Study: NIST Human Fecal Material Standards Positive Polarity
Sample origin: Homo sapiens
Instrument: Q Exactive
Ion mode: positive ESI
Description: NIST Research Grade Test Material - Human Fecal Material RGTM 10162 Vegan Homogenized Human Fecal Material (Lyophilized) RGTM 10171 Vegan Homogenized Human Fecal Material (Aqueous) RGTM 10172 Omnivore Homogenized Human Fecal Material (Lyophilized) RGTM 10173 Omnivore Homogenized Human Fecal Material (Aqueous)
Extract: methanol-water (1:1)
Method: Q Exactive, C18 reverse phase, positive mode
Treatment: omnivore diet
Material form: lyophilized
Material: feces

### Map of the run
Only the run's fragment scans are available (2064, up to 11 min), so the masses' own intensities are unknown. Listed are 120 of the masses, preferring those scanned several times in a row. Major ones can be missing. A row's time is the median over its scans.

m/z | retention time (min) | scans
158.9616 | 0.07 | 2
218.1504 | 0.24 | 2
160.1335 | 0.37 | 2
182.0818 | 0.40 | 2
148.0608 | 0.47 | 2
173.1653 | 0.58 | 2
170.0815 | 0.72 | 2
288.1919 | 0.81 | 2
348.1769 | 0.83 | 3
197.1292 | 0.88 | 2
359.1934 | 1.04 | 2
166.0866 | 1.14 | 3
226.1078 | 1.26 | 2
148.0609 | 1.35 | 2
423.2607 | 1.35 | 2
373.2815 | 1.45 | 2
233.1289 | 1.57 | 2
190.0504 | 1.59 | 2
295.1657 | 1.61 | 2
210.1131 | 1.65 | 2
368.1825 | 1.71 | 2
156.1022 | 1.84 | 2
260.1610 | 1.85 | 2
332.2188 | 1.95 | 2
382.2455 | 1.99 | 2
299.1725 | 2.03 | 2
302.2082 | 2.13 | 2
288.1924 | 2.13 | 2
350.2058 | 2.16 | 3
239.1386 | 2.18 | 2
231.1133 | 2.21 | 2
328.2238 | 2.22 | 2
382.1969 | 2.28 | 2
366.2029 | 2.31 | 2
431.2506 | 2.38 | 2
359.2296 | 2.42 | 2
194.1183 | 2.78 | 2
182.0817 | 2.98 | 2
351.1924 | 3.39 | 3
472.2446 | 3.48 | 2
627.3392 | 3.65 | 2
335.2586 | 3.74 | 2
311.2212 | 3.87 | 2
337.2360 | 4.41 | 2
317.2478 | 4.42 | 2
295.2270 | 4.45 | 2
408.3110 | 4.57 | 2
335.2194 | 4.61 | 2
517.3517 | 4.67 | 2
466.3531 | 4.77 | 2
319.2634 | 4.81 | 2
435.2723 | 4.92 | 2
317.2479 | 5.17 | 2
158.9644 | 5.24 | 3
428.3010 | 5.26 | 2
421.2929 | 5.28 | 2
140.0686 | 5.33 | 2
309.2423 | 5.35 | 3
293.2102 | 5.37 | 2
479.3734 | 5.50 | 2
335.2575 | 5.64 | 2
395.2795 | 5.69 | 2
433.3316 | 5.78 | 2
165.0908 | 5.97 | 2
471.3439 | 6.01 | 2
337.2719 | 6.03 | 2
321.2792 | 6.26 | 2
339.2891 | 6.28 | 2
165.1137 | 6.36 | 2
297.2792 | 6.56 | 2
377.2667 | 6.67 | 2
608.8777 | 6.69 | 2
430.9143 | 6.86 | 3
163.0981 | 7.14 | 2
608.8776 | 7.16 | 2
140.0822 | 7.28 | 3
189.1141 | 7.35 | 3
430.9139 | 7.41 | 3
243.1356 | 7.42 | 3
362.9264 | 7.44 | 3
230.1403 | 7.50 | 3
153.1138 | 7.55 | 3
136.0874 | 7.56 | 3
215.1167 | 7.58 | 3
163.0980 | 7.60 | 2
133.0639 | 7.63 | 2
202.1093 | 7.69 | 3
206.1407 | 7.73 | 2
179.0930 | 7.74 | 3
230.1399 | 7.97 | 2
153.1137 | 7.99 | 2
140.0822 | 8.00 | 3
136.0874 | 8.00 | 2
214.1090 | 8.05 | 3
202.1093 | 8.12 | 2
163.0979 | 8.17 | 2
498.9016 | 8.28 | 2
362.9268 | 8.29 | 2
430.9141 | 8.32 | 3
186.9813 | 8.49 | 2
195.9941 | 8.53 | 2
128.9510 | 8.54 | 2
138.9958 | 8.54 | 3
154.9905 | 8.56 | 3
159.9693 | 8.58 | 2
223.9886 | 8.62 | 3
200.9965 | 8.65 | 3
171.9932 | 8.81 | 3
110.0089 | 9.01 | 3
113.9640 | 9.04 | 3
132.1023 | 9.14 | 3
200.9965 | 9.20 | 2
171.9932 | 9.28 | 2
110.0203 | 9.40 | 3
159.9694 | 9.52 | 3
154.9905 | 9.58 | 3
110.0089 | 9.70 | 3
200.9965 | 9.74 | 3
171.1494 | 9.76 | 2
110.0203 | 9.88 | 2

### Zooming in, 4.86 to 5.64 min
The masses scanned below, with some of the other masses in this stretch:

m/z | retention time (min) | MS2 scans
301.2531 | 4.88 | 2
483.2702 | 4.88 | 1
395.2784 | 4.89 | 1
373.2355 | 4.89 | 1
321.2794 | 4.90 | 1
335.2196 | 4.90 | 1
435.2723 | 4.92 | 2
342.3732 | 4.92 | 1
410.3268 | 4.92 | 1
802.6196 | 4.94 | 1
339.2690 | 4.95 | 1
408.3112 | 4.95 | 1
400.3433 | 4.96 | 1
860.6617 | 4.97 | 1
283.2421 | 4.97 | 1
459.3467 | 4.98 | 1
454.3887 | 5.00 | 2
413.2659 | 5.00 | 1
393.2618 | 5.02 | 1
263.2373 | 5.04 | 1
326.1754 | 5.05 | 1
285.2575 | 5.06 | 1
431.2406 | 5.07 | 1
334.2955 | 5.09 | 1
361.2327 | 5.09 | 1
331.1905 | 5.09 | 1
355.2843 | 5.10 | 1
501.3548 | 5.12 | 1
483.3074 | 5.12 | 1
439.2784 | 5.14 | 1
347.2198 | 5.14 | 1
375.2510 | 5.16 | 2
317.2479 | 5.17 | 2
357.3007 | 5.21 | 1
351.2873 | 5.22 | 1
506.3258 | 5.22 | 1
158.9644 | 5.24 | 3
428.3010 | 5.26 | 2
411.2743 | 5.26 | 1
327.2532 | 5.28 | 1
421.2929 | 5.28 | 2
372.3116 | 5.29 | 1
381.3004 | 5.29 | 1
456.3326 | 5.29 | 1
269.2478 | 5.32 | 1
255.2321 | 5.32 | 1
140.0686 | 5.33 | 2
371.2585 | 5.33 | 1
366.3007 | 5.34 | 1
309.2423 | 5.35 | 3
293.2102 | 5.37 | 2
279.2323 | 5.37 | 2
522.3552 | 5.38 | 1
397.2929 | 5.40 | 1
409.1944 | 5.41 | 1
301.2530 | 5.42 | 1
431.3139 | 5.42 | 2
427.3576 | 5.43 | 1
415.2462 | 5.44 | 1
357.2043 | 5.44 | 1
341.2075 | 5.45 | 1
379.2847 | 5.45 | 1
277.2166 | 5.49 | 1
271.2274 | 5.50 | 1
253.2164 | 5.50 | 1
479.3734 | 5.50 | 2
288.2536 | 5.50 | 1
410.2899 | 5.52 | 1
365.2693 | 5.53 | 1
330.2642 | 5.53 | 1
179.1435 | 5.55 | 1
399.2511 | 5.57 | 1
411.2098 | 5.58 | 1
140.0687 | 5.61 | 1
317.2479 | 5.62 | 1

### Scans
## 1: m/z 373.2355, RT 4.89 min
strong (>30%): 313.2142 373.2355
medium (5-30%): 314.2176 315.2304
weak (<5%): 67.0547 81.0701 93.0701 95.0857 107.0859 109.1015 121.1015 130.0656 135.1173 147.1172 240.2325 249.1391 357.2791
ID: C21H34NaO4+; most likely C21H34O4 as [M+Na]+. No structure assigned. Confidence 0.97.
Peak assignments:
- m/z 373.2355 C21H34NaO4+ (precursor)
- m/z 315.2304 C19H32NaO2+ (C2H2O2 lost)
- m/z 313.2142 C19H30NaO2+ (C2H4O2 lost)
- m/z 147.1172 C11H15+
- m/z 135.1173 C10H15+
- m/z 121.1015 C9H13+
- m/z 109.1015 C8H13+
- m/z 107.0859 C8H11+
- m/z 95.0857 C7H11+
- m/z 93.0701 C7H9+
- m/z 81.0701 C6H9+
- m/z 67.0547 C5H7+

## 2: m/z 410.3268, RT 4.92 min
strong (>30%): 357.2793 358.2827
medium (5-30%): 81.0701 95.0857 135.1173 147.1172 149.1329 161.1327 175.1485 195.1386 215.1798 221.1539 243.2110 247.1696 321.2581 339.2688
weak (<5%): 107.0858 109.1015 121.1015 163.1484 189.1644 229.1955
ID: Deoxycholic acid, C24H40O4, [M+NH4]+, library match (level 2). SMILES CC(CCC(=O)O)C1CCC2C3CCC4CC(O)CCC4(C)C3CC(O)C12C Ambiguous: ChenoDeoxyCholic acid (CC(CCC(=O)O)C1CCC2C3C(O)CC4CC(O)CCC4(C)C3CCC12C) fits too. Belongs to Lipids and lipid-like molecules > Steroids and steroid derivatives.
Peak assignments:
- m/z 357.2793 C24H37O2+ (2 H2O + NH3 lost)
- m/z 339.2688 C24H35O+
- m/z 321.2581 C24H33+
- m/z 221.1539 C14H21O2+ (C10H23NO2 lost)
- m/z 215.1798 C16H23+
- m/z 195.1386 C12H19O2+
- m/z 189.1644 C14H21+
- m/z 175.1485 C13H19+
- m/z 163.1484 C12H19+
- m/z 161.1327 C12H17+
- m/z 149.1329 C11H17+
- m/z 147.1172 C11H15+
- m/z 135.1173 C10H15+
- m/z 121.1015 C9H13+
- m/z 109.1015 C8H13+
- m/z 107.0858 C8H11+
- m/z 95.0857 C7H11+
- m/z 81.0701 C6H9+

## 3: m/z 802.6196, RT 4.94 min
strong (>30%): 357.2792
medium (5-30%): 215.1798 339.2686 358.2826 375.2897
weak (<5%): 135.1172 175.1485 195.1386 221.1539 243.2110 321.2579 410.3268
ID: Comes out with scan 2, and together they fit one molecule, C24H40O4, as [M+NH4]+ there and [2M+NH4]+ here. So this ion is probably C48H84NO8+.
Peak assignments:
- m/z 410.3268 C24H44NO4+
- m/z 375.2897 C24H39O3+
- m/z 357.2792 C24H37O2+
- m/z 339.2686 C24H35O+
- m/z 321.2579 C24H33+
- m/z 243.2110 C18H27+
- m/z 221.1539 C14H21O2+
- m/z 215.1798 C16H23+
- m/z 195.1386 C12H19O2+
- m/z 175.1485 C13H19+
- m/z 135.1172 C10H15+

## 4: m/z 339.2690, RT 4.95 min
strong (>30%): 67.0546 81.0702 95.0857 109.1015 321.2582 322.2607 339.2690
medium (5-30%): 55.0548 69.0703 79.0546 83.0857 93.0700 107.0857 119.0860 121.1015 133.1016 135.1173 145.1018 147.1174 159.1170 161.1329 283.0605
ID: Ion formula probably C24H35O+. Confidence 0.56.
Peak assignments:
- m/z 339.2690 C24H35O+ (precursor)
- m/z 321.2582 C24H33+ (H2O lost)
- m/z 161.1329 C12H17+ (C12H18O lost)
- m/z 159.1170 C12H15+ (C12H20O lost)
- m/z 147.1174 C11H15+ (C13H20O lost)
- m/z 145.1018 C11H13+ (C13H22O lost)
- m/z 135.1173 C10H15+
- m/z 133.1016 C10H13+
- m/z 121.1015 C9H13+
- m/z 119.0860 C9H11+
- m/z 109.1015 C8H13+
- m/z 107.0857 C8H11+
- m/z 95.0857 C7H11+
- m/z 93.0700 C7H9+
- m/z 83.0857 C6H11+
- m/z 81.0702 C6H9+
- m/z 79.0546 C6H7+
- m/z 69.0703 C5H9+
- m/z 67.0546 C5H7+
- m/z 55.0548 C4H7+

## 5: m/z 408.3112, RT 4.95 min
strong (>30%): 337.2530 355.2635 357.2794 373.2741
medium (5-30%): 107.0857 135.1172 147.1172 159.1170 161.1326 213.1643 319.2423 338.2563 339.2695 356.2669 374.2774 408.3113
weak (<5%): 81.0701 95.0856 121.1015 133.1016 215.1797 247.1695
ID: [M+NH4]+ of C24H38O4; a weak lead is 7alpha-hydroxy-3-oxo-5beta-cholan-24-oate, CC(CCC(=O)O)C1CCC2C3C(O)CC4CC(=O)CCC4(C)C3CCC12C or something close to it. Confidence 0.69. Class: Steroids and steroid derivatives.
Structure candidates for C24H38O4 [M+NH4]+, most likely first:
- 7alpha-hydroxy-3-oxo-5beta-cholan-24-oate, CC(CCC(=O)O)C1CCC2C3C(O)CC4CC(=O)CCC4(C)C3CCC12C: 0.42
- 12alpha-hydroxy-3-oxo-5beta-cholan-24-oate, CC(CCC(=O)O)C1CCC2C3CCC4CC(=O)CCC4(C)C3CC(O)C12C: 0.24
- 3beta-Hydroxy-11-oxo-5beta-cholan-24-oic Acid, CC(CCC(=O)O)C1CCC2C3CCC4CC(O)CCC4(C)C3C(=O)CC12C: 0.06
- CC(CCC(=O)O)C1CCC2C3CC(=O)C4CC(O)CCC4(C)C3CCC12C: 0.05
- other: 0.23
Peak assignments:
- m/z 408.3113 C24H42NO4+ (precursor)
- m/z 373.2741 C24H37O3+ (H2O + NH3 lost)
- m/z 355.2635 C24H35O2+ (2 H2O + NH3 lost)
- m/z 337.2530 C24H33O+
- m/z 319.2423 C24H31+
- m/z 247.1695 C16H23O2+ (C8H19NO2 lost)
- m/z 215.1797 C16H23+ (C8H19NO4 lost)
- m/z 213.1643 C16H21+
- m/z 161.1326 C12H17+
- m/z 159.1170 C12H15+
- m/z 147.1172 C11H15+
- m/z 135.1172 C10H15+
- m/z 133.1016 C10H13+
- m/z 121.1015 C9H13+
- m/z 107.0857 C8H11+
- m/z 95.0856 C7H11+
- m/z 81.0701 C6H9+

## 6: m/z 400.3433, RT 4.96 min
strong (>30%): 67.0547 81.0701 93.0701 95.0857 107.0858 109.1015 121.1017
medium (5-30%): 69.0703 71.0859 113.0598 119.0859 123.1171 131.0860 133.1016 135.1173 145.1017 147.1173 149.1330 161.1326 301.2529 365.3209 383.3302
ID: C23H46NO4+; most likely C23H42O4 as [M+NH4]+. No structure assigned. Confidence 0.82.
Peak assignments:
- m/z 301.2529 C21H33O+
- m/z 161.1326 C12H17+
- m/z 149.1330 C11H17+
- m/z 147.1173 C11H15+
- m/z 145.1017 C11H13+
- m/z 135.1173 C10H15+
- m/z 133.1016 C10H13+
- m/z 131.0860 C10H11+
- m/z 123.1171 C9H15+
- m/z 121.1017 C9H13+
- m/z 119.0859 C9H11+
- m/z 113.0598 C6H9O2+
- m/z 109.1015 C8H13+
- m/z 107.0858 C8H11+
- m/z 95.0857 C7H11+
- m/z 93.0701 C7H9+
- m/z 81.0701 C6H9+
- m/z 71.0859 C5H11+
- m/z 69.0703 C5H9+
- m/z 67.0547 C5H7+

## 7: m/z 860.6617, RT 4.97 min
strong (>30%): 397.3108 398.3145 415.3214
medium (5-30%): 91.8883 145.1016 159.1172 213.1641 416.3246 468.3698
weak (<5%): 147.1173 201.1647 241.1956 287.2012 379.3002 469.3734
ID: Small ions: 159.1172 C12H15+, 145.1016 C11H13+.

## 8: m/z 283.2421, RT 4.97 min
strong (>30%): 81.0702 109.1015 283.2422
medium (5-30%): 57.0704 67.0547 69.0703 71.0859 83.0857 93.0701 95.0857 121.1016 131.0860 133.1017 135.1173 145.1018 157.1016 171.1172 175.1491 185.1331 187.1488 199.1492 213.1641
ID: Ion formula C21H31+; adduct and structure open. Confidence 0.99.
Peak assignments:
- m/z 283.2422 C21H31+ (precursor)
- m/z 213.1641 C16H21+ (C5H10 lost)
- m/z 199.1492 C15H19+ (C6H12 lost)
- m/z 187.1488 C14H19+ (C7H12 lost)
- m/z 185.1331 C14H17+ (C7H14 lost)
- m/z 175.1491 C13H19+ (C8H12 lost)
- m/z 171.1172 C13H15+ (C8H16 lost)
- m/z 157.1016 C12H13+ (C9H18 lost)
- m/z 145.1018 C11H13+ (C10H18 lost)
- m/z 135.1173 C10H15+ (C11H16 lost)
- m/z 133.1017 C10H13+ (C11H18 lost)
- m/z 131.0860 C10H11+ (C11H20 lost)
- m/z 121.1016 C9H13+ (C12H18 lost)
- m/z 109.1015 C8H13+ (C13H18 lost)
- m/z 95.0857 C7H11+ (C14H20 lost)
- m/z 93.0701 C7H9+ (C14H22 lost)
- m/z 83.0857 C6H11+
- m/z 81.0702 C6H9+
- m/z 71.0859 C5H11+
- m/z 69.0703 C5H9+
- m/z 67.0547 C5H7+
- m/z 57.0704 C4H9+

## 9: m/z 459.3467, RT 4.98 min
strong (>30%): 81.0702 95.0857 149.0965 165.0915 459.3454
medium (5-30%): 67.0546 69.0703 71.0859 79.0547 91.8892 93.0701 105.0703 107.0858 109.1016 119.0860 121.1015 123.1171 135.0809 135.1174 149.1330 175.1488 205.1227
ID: Ion formula C29H47O4+; adduct and structure open. Confidence 0.97.
Peak assignments:
- m/z 459.3454 C29H47O4+ (precursor)
- m/z 205.1227 C13H17O2+
- m/z 175.1488 C13H19+
- m/z 165.0915 C10H13O2+
- m/z 149.1330 C11H17+
- m/z 149.0965 C10H13O+
- m/z 135.1174 C10H15+
- m/z 135.0809 C9H11O+
- m/z 123.1171 C9H15+
- m/z 121.1015 C9H13+
- m/z 119.0860 C9H11+
- m/z 109.1016 C8H13+
- m/z 107.0858 C8H11+
- m/z 105.0703 C8H9+
- m/z 95.0857 C7H11+
- m/z 93.0701 C7H9+
- m/z 81.0702 C6H9+
- m/z 79.0547 C6H7+
- m/z 71.0859 C5H11+
- m/z 69.0703 C5H9+
- m/z 67.0546 C5H7+

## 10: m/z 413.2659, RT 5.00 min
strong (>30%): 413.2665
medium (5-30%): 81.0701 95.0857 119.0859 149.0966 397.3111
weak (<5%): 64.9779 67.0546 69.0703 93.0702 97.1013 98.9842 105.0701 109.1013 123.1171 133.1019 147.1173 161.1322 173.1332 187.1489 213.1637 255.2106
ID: Comes out with scan 5, and the two masses fit one molecule, C24H38O4, as [M+NH4]+ there and [M+Na]+ here. The ion is then C24H38NaO4+.
Structure candidates for C24H38O4 [M+Na]+, most likely first:
- Apocholic acid, CC(CCC(=O)O)C1CCC2=C3CCC4CC(O)CCC4(C)C3CC(O)C21C: 0.24
- other: 0.76
Peak assignments:
- m/z 413.2665 C24H38NaO4+ (precursor)
- m/z 255.2106 C19H27+ (C5H11NaO4 lost)
- m/z 213.1637 C16H21+
- m/z 187.1489 C14H19+
- m/z 173.1332 C13H17+
- m/z 161.1322 C12H17+
- m/z 149.0966 C10H13O+
- m/z 147.1173 C11H15+
- m/z 133.1019 C10H13+
- m/z 123.1171 C9H15+
- m/z 119.0859 C9H11+
- m/z 109.1013 C8H13+
- m/z 105.0701 C8H9+
- m/z 97.1013 C7H13+
- m/z 95.0857 C7H11+
- m/z 93.0702 C7H9+
- m/z 81.0701 C6H9+
- m/z 69.0703 C5H9+
- m/z 67.0546 C5H7+

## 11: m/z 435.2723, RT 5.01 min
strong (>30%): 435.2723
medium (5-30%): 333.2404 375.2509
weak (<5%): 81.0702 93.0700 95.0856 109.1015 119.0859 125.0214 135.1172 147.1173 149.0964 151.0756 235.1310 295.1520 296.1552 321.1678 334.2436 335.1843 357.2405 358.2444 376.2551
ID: C23H40NaO6+; most likely C23H40O6 as [M+Na]+. No structure assigned. Confidence 0.94.
Peak assignments:
- m/z 435.2723 C23H40NaO6+ (precursor)
- m/z 375.2509 C21H36NaO4+ (C2H4O2 lost)
- m/z 357.2405 C21H34NaO3+ (C2H6O3 lost)
- m/z 335.1843 C17H28NaO5+ (C6H12O lost)
- m/z 333.2404 C19H34NaO3+ (C4H6O3 lost)
- m/z 321.1678 C16H26NaO5+ (C7H14O lost)
- m/z 295.1520 C14H24NaO5+ (C9H16O lost)
- m/z 235.1310 C12H20NaO3+
- m/z 151.0756 C9H11O2+
- m/z 149.0964 C10H13O+
- m/z 147.1173 C11H15+
- m/z 135.1172 C10H15+
- m/z 125.0214 C4H6NaO3+
- m/z 119.0859 C9H11+
- m/z 109.1015 C8H13+
- m/z 95.0856 C7H11+
- m/z 93.0700 C7H9+
- m/z 81.0702 C6H9+

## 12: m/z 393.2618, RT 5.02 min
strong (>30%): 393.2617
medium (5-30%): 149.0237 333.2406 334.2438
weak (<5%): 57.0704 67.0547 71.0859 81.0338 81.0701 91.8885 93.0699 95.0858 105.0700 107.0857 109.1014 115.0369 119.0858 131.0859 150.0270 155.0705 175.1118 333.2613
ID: C21H38NaO5+; most likely C21H38O5 as [M+Na]+. No structure assigned. Confidence 0.95.
Peak assignments:
- m/z 393.2617 C21H38NaO5+ (precursor)
- m/z 333.2406 C19H34NaO3+ (C2H4O2 lost)
- m/z 175.1118 C12H15O+
- m/z 155.0705 C8H11O3+
- m/z 131.0859 C10H11+
- m/z 119.0858 C9H11+
- m/z 115.0369 C3H8NaO3+
- m/z 109.1014 C8H13+
- m/z 107.0857 C8H11+
- m/z 105.0700 C8H9+
- m/z 95.0858 C7H11+
- m/z 93.0699 C7H9+
- m/z 81.0701 C6H9+
- m/z 81.0338 C5H5O+
- m/z 71.0859 C5H11+
- m/z 67.0547 C5H7+
- m/z 57.0704 C4H9+

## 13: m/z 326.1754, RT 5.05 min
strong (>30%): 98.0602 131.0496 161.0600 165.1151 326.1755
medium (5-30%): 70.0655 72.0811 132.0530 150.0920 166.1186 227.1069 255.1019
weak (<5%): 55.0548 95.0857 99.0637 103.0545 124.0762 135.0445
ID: Ion formula C20H24NO3+; adduct and structure open. Confidence 1.00. Class: Benzodioxoles.
Peak assignments:
- m/z 326.1755 C20H24NO3+ (precursor)
- m/z 255.1019 C16H15O3+ (C4H9N lost)
- m/z 227.1069 C15H15O2+ (C5H9NO lost)
- m/z 165.1151 C10H15NO+•
- m/z 161.0600 C10H9O2+ (C10H15NO lost)
- m/z 150.0920 C9H12NO+ (C11H12O2 lost)
- m/z 135.0445 C8H7O2+ (C12H17NO lost)
- m/z 131.0496 C9H7O+ (C11H17NO2 lost)
- m/z 124.0762 C7H10NO+
- m/z 103.0545 C8H7+
- m/z 98.0602 C5H8NO+
- m/z 95.0857 C7H11+
- m/z 72.0811 C4H10N+
- m/z 70.0655 C4H8N+
- m/z 55.0548 C4H7+

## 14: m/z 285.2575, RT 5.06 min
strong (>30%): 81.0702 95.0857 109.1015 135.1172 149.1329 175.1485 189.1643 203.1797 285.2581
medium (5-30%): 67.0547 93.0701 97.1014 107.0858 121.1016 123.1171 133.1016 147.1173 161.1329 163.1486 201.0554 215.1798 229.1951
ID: Ion formula C21H33+; adduct and structure open. Confidence 1.00. Class: Steroids and steroid derivatives.
Structure candidates, most likely first:
- pregnanediol, CC(O)C1CCC2C3CCC4CC(O)CCC4(C)C3CCC12C as [M+H-2H2O]+: 0.45
- 5alpha-pregnene-3beta-ol, C=CC1CCC2C3CCC4CC(O)CCC4(C)C3CCC12C as [M+H-H2O]+: 0.04
- other: 0.51
Peak assignments:
- m/z 285.2581 C21H33+ (precursor)
- m/z 229.1951 C17H25+ (C4H8 lost)
- m/z 215.1798 C16H23+ (C5H10 lost)
- m/z 203.1797 C15H23+ (C6H10 lost)
- m/z 189.1643 C14H21+ (C7H12 lost)
- m/z 175.1485 C13H19+ (C8H14 lost)
- m/z 163.1486 C12H19+ (C9H14 lost)
- m/z 161.1329 C12H17+ (C9H16 lost)
- m/z 149.1329 C11H17+ (C10H16 lost)
- m/z 147.1173 C11H15+ (C10H18 lost)
- m/z 135.1172 C10H15+ (C11H18 lost)
- m/z 133.1016 C10H13+ (C11H20 lost)
- m/z 123.1171 C9H15+ (C12H18 lost)
- m/z 121.1016 C9H13+ (C12H20 lost)
- m/z 109.1015 C8H13+ (C13H20 lost)
- m/z 107.0858 C8H11+ (C13H22 lost)
- m/z 97.1014 C7H13+ (C14H20 lost)
- m/z 95.0857 C7H11+ (C14H22 lost)
- m/z 93.0701 C7H9+ (C14H24 lost)
- m/z 81.0702 C6H9+
- m/z 67.0547 C5H7+

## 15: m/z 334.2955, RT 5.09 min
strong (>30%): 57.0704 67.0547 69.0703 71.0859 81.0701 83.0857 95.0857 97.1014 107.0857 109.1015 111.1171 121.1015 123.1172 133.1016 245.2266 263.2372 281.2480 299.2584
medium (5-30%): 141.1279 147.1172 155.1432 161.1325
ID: Tentative: 9,10-Dihydroxystearic acid (C18H36O4, [M+NH4]+), CCCCCCCCC(O)C(O)CCCCCCCC(=O)O, or a close isomer. Chain isomers are possible.
Peak assignments:
- m/z 299.2584 C18H35O3+ (H2O + NH3 lost)
- m/z 281.2480 C18H33O2+ (2 H2O + NH3 lost)
- m/z 263.2372 C18H31O+
- m/z 245.2266 C18H29+
- m/z 109.1015 C8H13+
- m/z 97.1014 C7H13+
- m/z 95.0857 C7H11+
- m/z 83.0857 C6H11+
- m/z 81.0701 C6H9+
- m/z 71.0859 C5H11+
- m/z 69.0703 C5H9+
- m/z 67.0547 C5H7+
- m/z 57.0704 C4H9+

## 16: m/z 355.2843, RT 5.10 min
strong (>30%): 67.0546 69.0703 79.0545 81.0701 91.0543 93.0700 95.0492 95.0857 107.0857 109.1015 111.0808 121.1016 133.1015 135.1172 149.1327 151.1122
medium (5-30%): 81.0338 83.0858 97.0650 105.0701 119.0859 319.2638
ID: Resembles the [M+H]+ spectrum of FA 20:3;O2 (m/z 339.2530); the precursor differs by +CH4. Likely C21H38O4, observed as [M+H]+. The link is tentative.
Peak assignments:
- m/z 319.2638 C21H35O2+ (2 H2O lost)
- m/z 151.1122 C10H15O+
- m/z 149.1327 C11H17+
- m/z 135.1172 C10H15+
- m/z 133.1015 C10H13+
- m/z 121.1016 C9H13+
- m/z 119.0859 C9H11+
- m/z 111.0808 C7H11O+
- m/z 109.1015 C8H13+
- m/z 107.0857 C8H11+
- m/z 105.0701 C8H9+
- m/z 97.0650 C6H9O+
- m/z 95.0857 C7H11+
- m/z 95.0492 C6H7O+
- m/z 93.0700 C7H9+
- m/z 91.0543 C7H7+
- m/z 83.0858 C6H11+
- m/z 81.0701 C6H9+
- m/z 81.0338 C5H5O+
- m/z 79.0545 C6H7+
- m/z 69.0703 C5H9+
- m/z 67.0546 C5H7+

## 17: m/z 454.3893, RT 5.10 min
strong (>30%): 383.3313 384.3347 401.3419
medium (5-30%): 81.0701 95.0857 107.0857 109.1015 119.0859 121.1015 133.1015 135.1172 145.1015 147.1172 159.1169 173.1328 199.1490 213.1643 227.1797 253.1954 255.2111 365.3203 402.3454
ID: 5beta-cholestane-3alpha,7alpha,12alpha,26-tetrol, CC(CO)CCCC(C)C1CCC2C3C(O)CC4CC(O)CCC4(C)C3CC(O)C12C or a close isomer (C27H48O4, [M+NH4]+). Confidence 0.93. Class: Steroids and steroid derivatives.
Structure candidates for C27H48O4 [M+NH4]+, most likely first:
- 5beta-cholestane-3alpha,7alpha,12alpha,26-tetrol, CC(CO)CCCC(C)C1CCC2C3C(O)CC4CC(O)CCC4(C)C3CC(O)C12C: 0.42
- 5beta-Cholestane-3alpha,7alpha,12alpha,23-tetrol, CC(C)CC(O)CC(C)C1CCC2C3C(O)CC4CC(O)CCC4(C)C3CC(O)C12C: 0.05
- Cholestane-3,7,12,25-tetrol, CC(CCCC(C)(C)O)C1CCC2C3C(O)CC4CC(O)CCC4(C)C3CC(O)C12C: 0.04
- 5alpha-Cholestane-3alpha,7alpha,16alpha,26-tetrol, CC(CO)CCCC(C)C1C(O)CC2C3C(O)CC4CC(O)CCC4(C)C3CCC21C: 0.04
- 5beta-cholestane-3alpha,7alpha,12alpha,24-tetrol, CC(C)C(O)CCC(C)C1CCC2C3C(O)CC4CC(O)CCC4(C)C3CC(O)C12C: 0.03
- other: 0.42
Peak assignments:
- m/z 401.3419 C27H45O2+ (2 H2O + NH3 lost)
- m/z 383.3313 C27H43O+
- m/z 365.3203 C27H41+
- m/z 227.1797 C17H23+
- m/z 213.1643 C16H21+
- m/z 199.1490 C15H19+
- m/z 173.1328 C13H17+
- m/z 159.1169 C12H15+
- m/z 147.1172 C11H15+
- m/z 145.1015 C11H13+
- m/z 135.1172 C10H15+
- m/z 133.1015 C10H13+
- m/z 121.1015 C9H13+
- m/z 119.0859 C9H11+
- m/z 109.1015 C8H13+
- m/z 107.0857 C8H11+
- m/z 95.0857 C7H11+
- m/z 81.0701 C6H9+

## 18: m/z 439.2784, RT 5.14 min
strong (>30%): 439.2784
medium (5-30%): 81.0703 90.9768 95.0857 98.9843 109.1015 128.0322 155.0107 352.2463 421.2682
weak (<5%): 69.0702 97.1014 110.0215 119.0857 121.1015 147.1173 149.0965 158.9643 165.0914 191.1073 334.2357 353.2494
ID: C21H40N2NaO6+; most likely C21H40N2O6 as [M+Na]+. No structure assigned. Confidence 0.93.
Peak assignments:
- m/z 439.2784 C21H40N2NaO6+ (precursor)
- m/z 421.2682 C21H38N2NaO5+ (H2O lost)
- m/z 352.2463 C18H35NNaO4+ (C3H5NO2 lost)
- m/z 334.2357 C18H33NNaO3+ (C3H7NO3 lost)
- m/z 191.1073 C12H15O2+
- m/z 165.0914 C10H13O2+
- m/z 149.0965 C10H13O+
- m/z 147.1173 C11H15+
- m/z 128.0322 C3H7NNaO3+
- m/z 121.1015 C9H13+
- m/z 119.0857 C9H11+
- m/z 110.0215 C3H5NNaO2+
- m/z 109.1015 C8H13+
- m/z 97.1014 C7H13+
- m/z 95.0857 C7H11+
- m/z 81.0703 C6H9+
- m/z 69.0702 C5H9+

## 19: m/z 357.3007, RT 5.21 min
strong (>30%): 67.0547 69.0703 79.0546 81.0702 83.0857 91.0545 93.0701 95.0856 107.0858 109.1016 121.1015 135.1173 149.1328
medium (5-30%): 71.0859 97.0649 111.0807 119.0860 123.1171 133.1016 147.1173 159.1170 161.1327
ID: Lipid MG 18:1 (C21H40O4, [M+H]+); chains and positions are not fixed. Confidence 0.93.
Peak assignments:
- m/z 161.1327 C12H17+
- m/z 159.1170 C12H15+
- m/z 149.1328 C11H17+
- m/z 147.1173 C11H15+
- m/z 135.1173 C10H15+
- m/z 133.1016 C10H13+
- m/z 123.1171 C9H15+
- m/z 121.1015 C9H13+
- m/z 119.0860 C9H11+
- m/z 111.0807 C7H11O+
- m/z 109.1016 C8H13+
- m/z 107.0858 C8H11+
- m/z 97.0649 C6H9O+
- m/z 95.0856 C7H11+
- m/z 93.0701 C7H9+
- m/z 91.0545 C7H7+
- m/z 83.0857 C6H11+
- m/z 81.0702 C6H9+
- m/z 79.0546 C6H7+
- m/z 71.0859 C5H11+
- m/z 69.0703 C5H9+
- m/z 67.0547 C5H7+

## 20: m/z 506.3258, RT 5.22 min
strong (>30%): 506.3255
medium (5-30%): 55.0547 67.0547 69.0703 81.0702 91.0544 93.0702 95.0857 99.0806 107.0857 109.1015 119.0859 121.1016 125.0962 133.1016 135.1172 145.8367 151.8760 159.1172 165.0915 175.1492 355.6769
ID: Small ions: 159.1172 C12H15+, 135.1172 C10H15+, 133.1016 C10H13+, 125.0962 C8H13O+, 121.1016 C9H13+, 119.0859 C9H11+, 109.1015 C8H13+, 107.0857 C8H11+, 99.0806 C6H11O+, 95.0857 C7H11+, 93.0702 C7H9+, 91.0544 C7H7+, 81.0702 C6H9+, 69.0703 C5H9+, 67.0547 C5H7+, 55.0547 C4H7+. Candidate ion formulas, none certain: C25H49NO7P+ 0.16; C32H44NO4+ 0.10.

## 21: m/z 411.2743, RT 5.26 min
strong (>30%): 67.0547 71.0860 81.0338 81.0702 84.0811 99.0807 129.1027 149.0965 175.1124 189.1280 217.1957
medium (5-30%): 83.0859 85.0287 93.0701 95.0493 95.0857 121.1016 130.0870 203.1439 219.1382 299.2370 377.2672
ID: Small ions: 149.0965 C10H13O+, 130.0870 C6H12NO2+, 129.1027 C6H13N2O+, 121.1016 C9H13+, 99.0807 C6H11O+, 95.0857 C7H11+, 95.0493 C6H7O+, 93.0701 C7H9+, 85.0287 C4H5O2+, 84.0811 C5H10N+, 83.0859 C6H11+, 81.0702 C6H9+, 81.0338 C5H5O+, 71.0860 C5H11+, 67.0547 C5H7+.

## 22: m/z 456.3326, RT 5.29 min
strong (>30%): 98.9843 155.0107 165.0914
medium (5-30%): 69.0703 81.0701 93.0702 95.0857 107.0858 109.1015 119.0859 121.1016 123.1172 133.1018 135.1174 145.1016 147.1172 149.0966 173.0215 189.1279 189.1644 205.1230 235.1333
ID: Ion formula probably C25H46NO6+. This spectrum alone may not be enough to confirm it. Confidence 0.59.
Peak assignments:
- m/z 235.1333 C14H19O3+
- m/z 205.1230 C13H17O2+
- m/z 189.1644 C14H21+
- m/z 189.1279 C13H17O+
- m/z 165.0914 C10H13O2+
- m/z 149.0966 C10H13O+
- m/z 147.1172 C11H15+
- m/z 145.1016 C11H13+
- m/z 135.1174 C10H15+
- m/z 133.1018 C10H13+
- m/z 123.1172 C9H15+
- m/z 121.1016 C9H13+
- m/z 119.0859 C9H11+
- m/z 109.1015 C8H13+
- m/z 107.0858 C8H11+
- m/z 95.0857 C7H11+
- m/z 93.0702 C7H9+
- m/z 81.0701 C6H9+
- m/z 69.0703 C5H9+

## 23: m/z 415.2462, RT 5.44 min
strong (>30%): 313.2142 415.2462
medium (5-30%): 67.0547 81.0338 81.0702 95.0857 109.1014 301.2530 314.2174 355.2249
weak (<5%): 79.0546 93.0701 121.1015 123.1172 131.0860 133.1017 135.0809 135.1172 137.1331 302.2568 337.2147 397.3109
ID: C23H36NaO5+; most likely C23H36O5 as [M+Na]+. No structure assigned. Confidence 0.78.
Peak assignments:
- m/z 415.2462 C23H36NaO5+ (precursor)
- m/z 355.2249 C21H32NaO3+ (C2H4O2 lost)
- m/z 337.2147 C21H30NaO2+ (C2H6O3 lost)
- m/z 313.2142 C19H30NaO2+ (C4H6O3 lost)
- m/z 301.2530 C21H33O+ (C2H3NaO4 lost)
- m/z 137.1331 C10H17+
- m/z 135.1172 C10H15+
- m/z 135.0809 C9H11O+
- m/z 133.1017 C10H13+
- m/z 131.0860 C10H11+
- m/z 123.1172 C9H15+
- m/z 121.1015 C9H13+
- m/z 109.1014 C8H13+
- m/z 95.0857 C7H11+
- m/z 93.0701 C7H9+
- m/z 81.0702 C6H9+
- m/z 81.0338 C5H5O+
- m/z 79.0546 C6H7+
- m/z 67.0547 C5H7+

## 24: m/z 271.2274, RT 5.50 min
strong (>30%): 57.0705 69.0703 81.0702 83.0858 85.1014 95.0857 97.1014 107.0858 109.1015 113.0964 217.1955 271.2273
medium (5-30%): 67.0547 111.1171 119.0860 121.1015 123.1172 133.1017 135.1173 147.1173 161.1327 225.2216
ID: C16H31O3+; most likely C16H30O3 as [M+H]+. No structure assigned. Confidence 0.88.
Peak assignments:
- m/z 271.2273 C16H31O3+ (precursor)
- m/z 225.2216 C15H29O+ (CH2O2 lost)
- m/z 217.1955 C16H25+ (3 H2O lost)
- m/z 147.1173 C11H15+
- m/z 135.1173 C10H15+
- m/z 133.1017 C10H13+
- m/z 123.1172 C9H15+ (C7H16O3 lost)
- m/z 121.1015 C9H13+
- m/z 119.0860 C9H11+
- m/z 113.0964 C7H13O+ (C9H18O2 lost)
- m/z 111.1171 C8H15+ (C8H16O3 lost)
- m/z 109.1015 C8H13+ (C8H18O3 lost)
- m/z 107.0858 C8H11+
- m/z 97.1014 C7H13+ (C9H18O3 lost)
- m/z 95.0857 C7H11+ (C9H20O3 lost)
- m/z 85.1014 C6H13+ (C10H18O3 lost)
- m/z 83.0858 C6H11+ (C10H20O3 lost)
- m/z 81.0702 C6H9+ (C10H22O3 lost)
- m/z 69.0703 C5H9+
- m/z 67.0547 C5H7+
- m/z 57.0705 C4H9+

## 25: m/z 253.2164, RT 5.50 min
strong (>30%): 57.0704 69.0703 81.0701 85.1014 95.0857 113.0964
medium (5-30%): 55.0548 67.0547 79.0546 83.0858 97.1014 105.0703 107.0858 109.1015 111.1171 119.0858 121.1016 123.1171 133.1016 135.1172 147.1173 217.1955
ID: Comes out with scan 24, and the two masses fit one molecule, C16H30O3, as [M+H]+ there and [M+H-H2O]+ here. That would make the ion C16H29O2+.
Peak assignments:
- m/z 217.1955 C16H25+ (2 H2O lost)
- m/z 135.1172 C10H15+ (C6H14O2 lost)
- m/z 133.1016 C10H13+
- m/z 123.1171 C9H15+ (C7H14O2 lost)
- m/z 121.1016 C9H13+ (C7H16O2 lost)
- m/z 119.0858 C9H11+
- m/z 113.0964 C7H13O+ (C9H16O lost)
- m/z 111.1171 C8H15+ (C8H14O2 lost)
- m/z 109.1015 C8H13+ (C8H16O2 lost)
- m/z 107.0858 C8H11+ (C8H18O2 lost)
- m/z 105.0703 C8H9+
- m/z 97.1014 C7H13+ (C9H16O2 lost)
- m/z 95.0857 C7H11+ (C9H18O2 lost)
- m/z 85.1014 C6H13+ (C10H16O2 lost)
- m/z 83.0858 C6H11+ (C10H18O2 lost)
- m/z 81.0701 C6H9+ (C10H20O2 lost)
- m/z 79.0546 C6H7+ (C10H22O2 lost)
- m/z 69.0703 C5H9+ (C11H20O2 lost)
- m/z 67.0547 C5H7+ (C11H22O2 lost)
- m/z 57.0704 C4H9+ (C12H20O2 lost)
- m/z 55.0548 C4H7+ (C12H22O2 lost)

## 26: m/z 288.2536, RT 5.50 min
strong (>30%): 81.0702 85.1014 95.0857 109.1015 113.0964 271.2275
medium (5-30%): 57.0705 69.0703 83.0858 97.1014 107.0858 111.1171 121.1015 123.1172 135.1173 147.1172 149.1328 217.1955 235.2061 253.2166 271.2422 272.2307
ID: Comes out with scan 24, and the two masses fit one molecule, C16H30O3, as [M+H]+ there and [M+NH4]+ here. That would make the ion C16H34NO3+.
Peak assignments:
- m/z 271.2275 C16H31O3+ (NH3 lost)
- m/z 253.2166 C16H29O2+ (H2O + NH3 lost)
- m/z 235.2061 C16H27O+ (2 H2O + NH3 lost)
- m/z 217.1955 C16H25+
- m/z 149.1328 C11H17+
- m/z 147.1172 C11H15+
- m/z 135.1173 C10H15+
- m/z 123.1172 C9H15+
- m/z 121.1015 C9H13+
- m/z 113.0964 C7H13O+ (C9H21NO2 lost)
- m/z 111.1171 C8H15+ (C8H19NO3 lost)
- m/z 109.1015 C8H13+
- m/z 107.0858 C8H11+
- m/z 97.1014 C7H13+ (C9H21NO3 lost)
- m/z 95.0857 C7H11+
- m/z 85.1014 C6H13+
- m/z 83.0858 C6H11+
- m/z 81.0702 C6H9+
- m/z 69.0703 C5H9+
- m/z 57.0705 C4H9+

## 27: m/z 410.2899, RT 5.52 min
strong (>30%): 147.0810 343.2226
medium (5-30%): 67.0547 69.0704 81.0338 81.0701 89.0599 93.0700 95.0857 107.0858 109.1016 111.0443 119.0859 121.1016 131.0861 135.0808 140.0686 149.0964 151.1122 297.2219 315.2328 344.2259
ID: Small ions: 151.1122 C10H15O+, 149.0964 C10H13O+, 135.0808 C9H11O+, 131.0861 C10H11+, 121.1016 C9H13+, 119.0859 C9H11+, 111.0443 C6H7O2+, 109.1016 C8H13+, 107.0858 C8H11+, 95.0857 C7H11+, 93.0700 C7H9+, 89.0599 C4H9O2+, 81.0701 C6H9+, 81.0338 C5H5O+, 69.0704 C5H9+, 67.0547 C5H7+.

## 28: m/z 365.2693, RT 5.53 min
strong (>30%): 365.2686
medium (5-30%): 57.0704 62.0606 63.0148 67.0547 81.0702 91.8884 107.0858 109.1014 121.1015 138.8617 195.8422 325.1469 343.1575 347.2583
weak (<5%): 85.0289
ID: Ion formula C22H37O4+; adduct and structure open. Confidence 0.93.
Peak assignments:
- m/z 365.2686 C22H37O4+ (precursor)
- m/z 347.2583 C22H35O3+ (H2O lost)
- m/z 121.1015 C9H13+
- m/z 109.1014 C8H13+
- m/z 107.0858 C8H11+
- m/z 85.0289 C4H5O2+
- m/z 81.0702 C6H9+
- m/z 67.0547 C5H7+
- m/z 57.0704 C4H9+

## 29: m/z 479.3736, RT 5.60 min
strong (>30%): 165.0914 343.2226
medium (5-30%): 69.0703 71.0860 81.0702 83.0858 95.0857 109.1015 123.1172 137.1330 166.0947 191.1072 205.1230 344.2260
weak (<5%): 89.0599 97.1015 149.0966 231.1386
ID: C29H51O5+; most likely C29H50O5 as [M+H]+. No structure assigned. Confidence 0.97. Class: Prenol lipids.
Structure candidates for C29H50O5 [M+H]+, most likely first:
- Cc1c(C)c2c(c(C)c1O)CCC(C)(CCCC(C)CCCC(C)(O)CCC(O)C(C)(C)O)O2: 0.28
- Cc1c(C)c2c(c(C)c1O)CCC(C)(CCCC(CO)CCCC(CO)CCCC(C)CO)O2: 0.08
- CCC(O)C(O)CCC(C)(O)CCCC(C)CCCC1(C)CCc2c(C)c(O)c(C)c(C)c2O1: 0.07
- other: 0.57
Peak assignments:
- m/z 231.1386 C15H19O2+
- m/z 205.1230 C13H17O2+
- m/z 191.1072 C12H15O2+
- m/z 165.0914 C10H13O2+
- m/z 149.0966 C10H13O+
- m/z 137.1330 C10H17+
- m/z 123.1172 C9H15+
- m/z 109.1015 C8H13+
- m/z 97.1015 C7H13+
- m/z 95.0857 C7H11+
- m/z 83.0858 C6H11+
- m/z 81.0702 C6H9+
- m/z 71.0860 C5H11+
- m/z 69.0703 C5H9+

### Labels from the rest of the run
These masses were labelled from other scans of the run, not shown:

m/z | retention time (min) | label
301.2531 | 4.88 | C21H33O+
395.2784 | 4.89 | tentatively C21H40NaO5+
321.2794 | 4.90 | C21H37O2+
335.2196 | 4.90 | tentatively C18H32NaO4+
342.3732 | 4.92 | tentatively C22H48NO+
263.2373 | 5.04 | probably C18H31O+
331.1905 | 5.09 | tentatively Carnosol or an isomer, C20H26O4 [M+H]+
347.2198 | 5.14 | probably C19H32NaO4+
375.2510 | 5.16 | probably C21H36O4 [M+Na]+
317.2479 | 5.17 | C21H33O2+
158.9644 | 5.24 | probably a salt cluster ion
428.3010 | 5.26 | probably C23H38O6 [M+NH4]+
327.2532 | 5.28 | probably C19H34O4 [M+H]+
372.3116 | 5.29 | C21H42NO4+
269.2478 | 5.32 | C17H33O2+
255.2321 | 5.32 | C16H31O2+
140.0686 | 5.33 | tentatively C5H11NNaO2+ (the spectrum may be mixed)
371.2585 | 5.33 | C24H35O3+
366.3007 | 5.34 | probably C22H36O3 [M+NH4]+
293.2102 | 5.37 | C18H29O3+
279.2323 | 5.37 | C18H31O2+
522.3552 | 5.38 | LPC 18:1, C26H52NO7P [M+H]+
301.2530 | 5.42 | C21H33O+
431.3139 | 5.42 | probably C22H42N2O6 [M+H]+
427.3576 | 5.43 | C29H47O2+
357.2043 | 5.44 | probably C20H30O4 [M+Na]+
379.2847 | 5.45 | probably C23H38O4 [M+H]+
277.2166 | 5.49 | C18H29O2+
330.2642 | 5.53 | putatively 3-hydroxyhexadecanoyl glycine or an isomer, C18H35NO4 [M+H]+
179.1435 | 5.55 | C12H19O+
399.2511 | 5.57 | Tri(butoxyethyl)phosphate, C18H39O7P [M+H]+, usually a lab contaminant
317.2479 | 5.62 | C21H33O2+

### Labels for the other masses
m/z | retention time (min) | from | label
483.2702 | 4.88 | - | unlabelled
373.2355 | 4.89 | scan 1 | probably C21H34O4 [M+Na]+
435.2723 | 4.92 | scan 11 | probably C23H40O6 [M+Na]+
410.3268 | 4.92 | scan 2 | putatively Deoxycholic acid or an isomer, C24H40O4 [M+NH4]+
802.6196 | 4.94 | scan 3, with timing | probably [2M+NH4]+ of the molecule that gives 410.3268 (putatively Deoxycholic acid or an isomer)
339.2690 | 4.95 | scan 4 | tentatively C24H35O+
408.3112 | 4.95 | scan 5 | tentatively 7alpha-hydroxy-3-oxo-5beta-cholan-24-oate or an isomer, C24H38O4 [M+NH4]+
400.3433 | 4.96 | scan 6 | probably C23H42O4 [M+NH4]+
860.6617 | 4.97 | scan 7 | unlabelled
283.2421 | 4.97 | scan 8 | C21H31+
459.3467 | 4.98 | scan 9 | C29H47O4+
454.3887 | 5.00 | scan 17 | 5beta-cholestane-3alpha,7alpha,12alpha,26-tetrol or an isomer, C27H48O4 [M+NH4]+
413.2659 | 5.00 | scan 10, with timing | probably [M+Na]+ of the molecule that gives 408.3112 (tentatively 7alpha-hydroxy-3-oxo-5beta-cholan-24-oate or an isomer)
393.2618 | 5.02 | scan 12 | probably C21H38O5 [M+Na]+
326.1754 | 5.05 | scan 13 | C20H24NO3+
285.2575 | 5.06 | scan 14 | C21H33+
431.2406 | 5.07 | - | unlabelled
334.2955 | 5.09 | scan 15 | tentatively 9,10-Dihydroxystearic acid or an isomer, C18H36O4 [M+NH4]+
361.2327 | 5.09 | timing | probably [M+2Na-H]+ of the molecule that gives 334.2955 (tentatively 9,10-Dihydroxystearic acid or an isomer)
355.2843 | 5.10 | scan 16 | probably C21H38O4 [M+H]+
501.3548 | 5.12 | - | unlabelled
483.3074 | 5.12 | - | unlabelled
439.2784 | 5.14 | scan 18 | probably C21H40N2O6 [M+Na]+
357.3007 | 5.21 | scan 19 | MG 18:1, C21H40O4 [M+H]+
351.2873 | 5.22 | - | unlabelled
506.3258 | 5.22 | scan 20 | unlabelled
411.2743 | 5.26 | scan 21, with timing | probably [M+H]+ of the molecule that gives 428.3010 (C23H38O6)
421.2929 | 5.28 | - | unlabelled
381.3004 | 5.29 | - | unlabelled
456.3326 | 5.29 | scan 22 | tentatively C25H46NO6+
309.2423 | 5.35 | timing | probably [M+H-H2O]+ of the molecule that gives 327.2532 (C19H34O4)
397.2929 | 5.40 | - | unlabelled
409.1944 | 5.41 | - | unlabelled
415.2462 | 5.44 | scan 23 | probably C23H36O5 [M+Na]+
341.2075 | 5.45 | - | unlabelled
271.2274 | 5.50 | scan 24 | probably C16H30O3 [M+H]+
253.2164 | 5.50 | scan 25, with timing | probably [M+H-H2O]+ of the molecule that gives 271.2274 (C16H30O3)
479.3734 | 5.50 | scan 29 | probably C29H50O5 [M+H]+
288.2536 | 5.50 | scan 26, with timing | probably [M+NH4]+ of the molecule that gives 271.2274 (C16H30O3)
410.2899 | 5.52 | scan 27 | unlabelled
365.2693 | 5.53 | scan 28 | C22H37O4+
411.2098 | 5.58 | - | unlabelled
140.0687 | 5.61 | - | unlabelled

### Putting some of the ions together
- At 4.92 min, 2 masses probably come from one molecule, putatively Deoxycholic acid or an isomer (C24H40O4): 410.3268 [M+NH4]+ and 802.6196 [2M+NH4]+.
- At 4.95 min, 2 masses probably come from one molecule, tentatively 7alpha-hydroxy-3-oxo-5beta-cholan-24-oate or an isomer (C24H38O4): 408.3112 [M+NH4]+ and 413.2659 [M+Na]+.
- At 5.09 min, 2 masses probably come from one molecule, tentatively 9,10-Dihydroxystearic acid or an isomer (C18H36O4): 334.2955 [M+NH4]+ and 361.2327 [M+2Na-H]+.
- At 5.26 min, 2 masses probably come from one molecule, C23H38O6: 428.3010 [M+NH4]+ and 411.2743 [M+H]+.
- At 5.28 min, 2 masses probably come from one molecule, C19H34O4: 327.2532 [M+H]+ and 309.2423 [M+H-H2O]+.
- At 5.50 min, 3 masses probably come from one molecule, C16H30O3: 271.2274 [M+H]+, 288.2536 [M+NH4]+ and 253.2164 [M+H-H2O]+.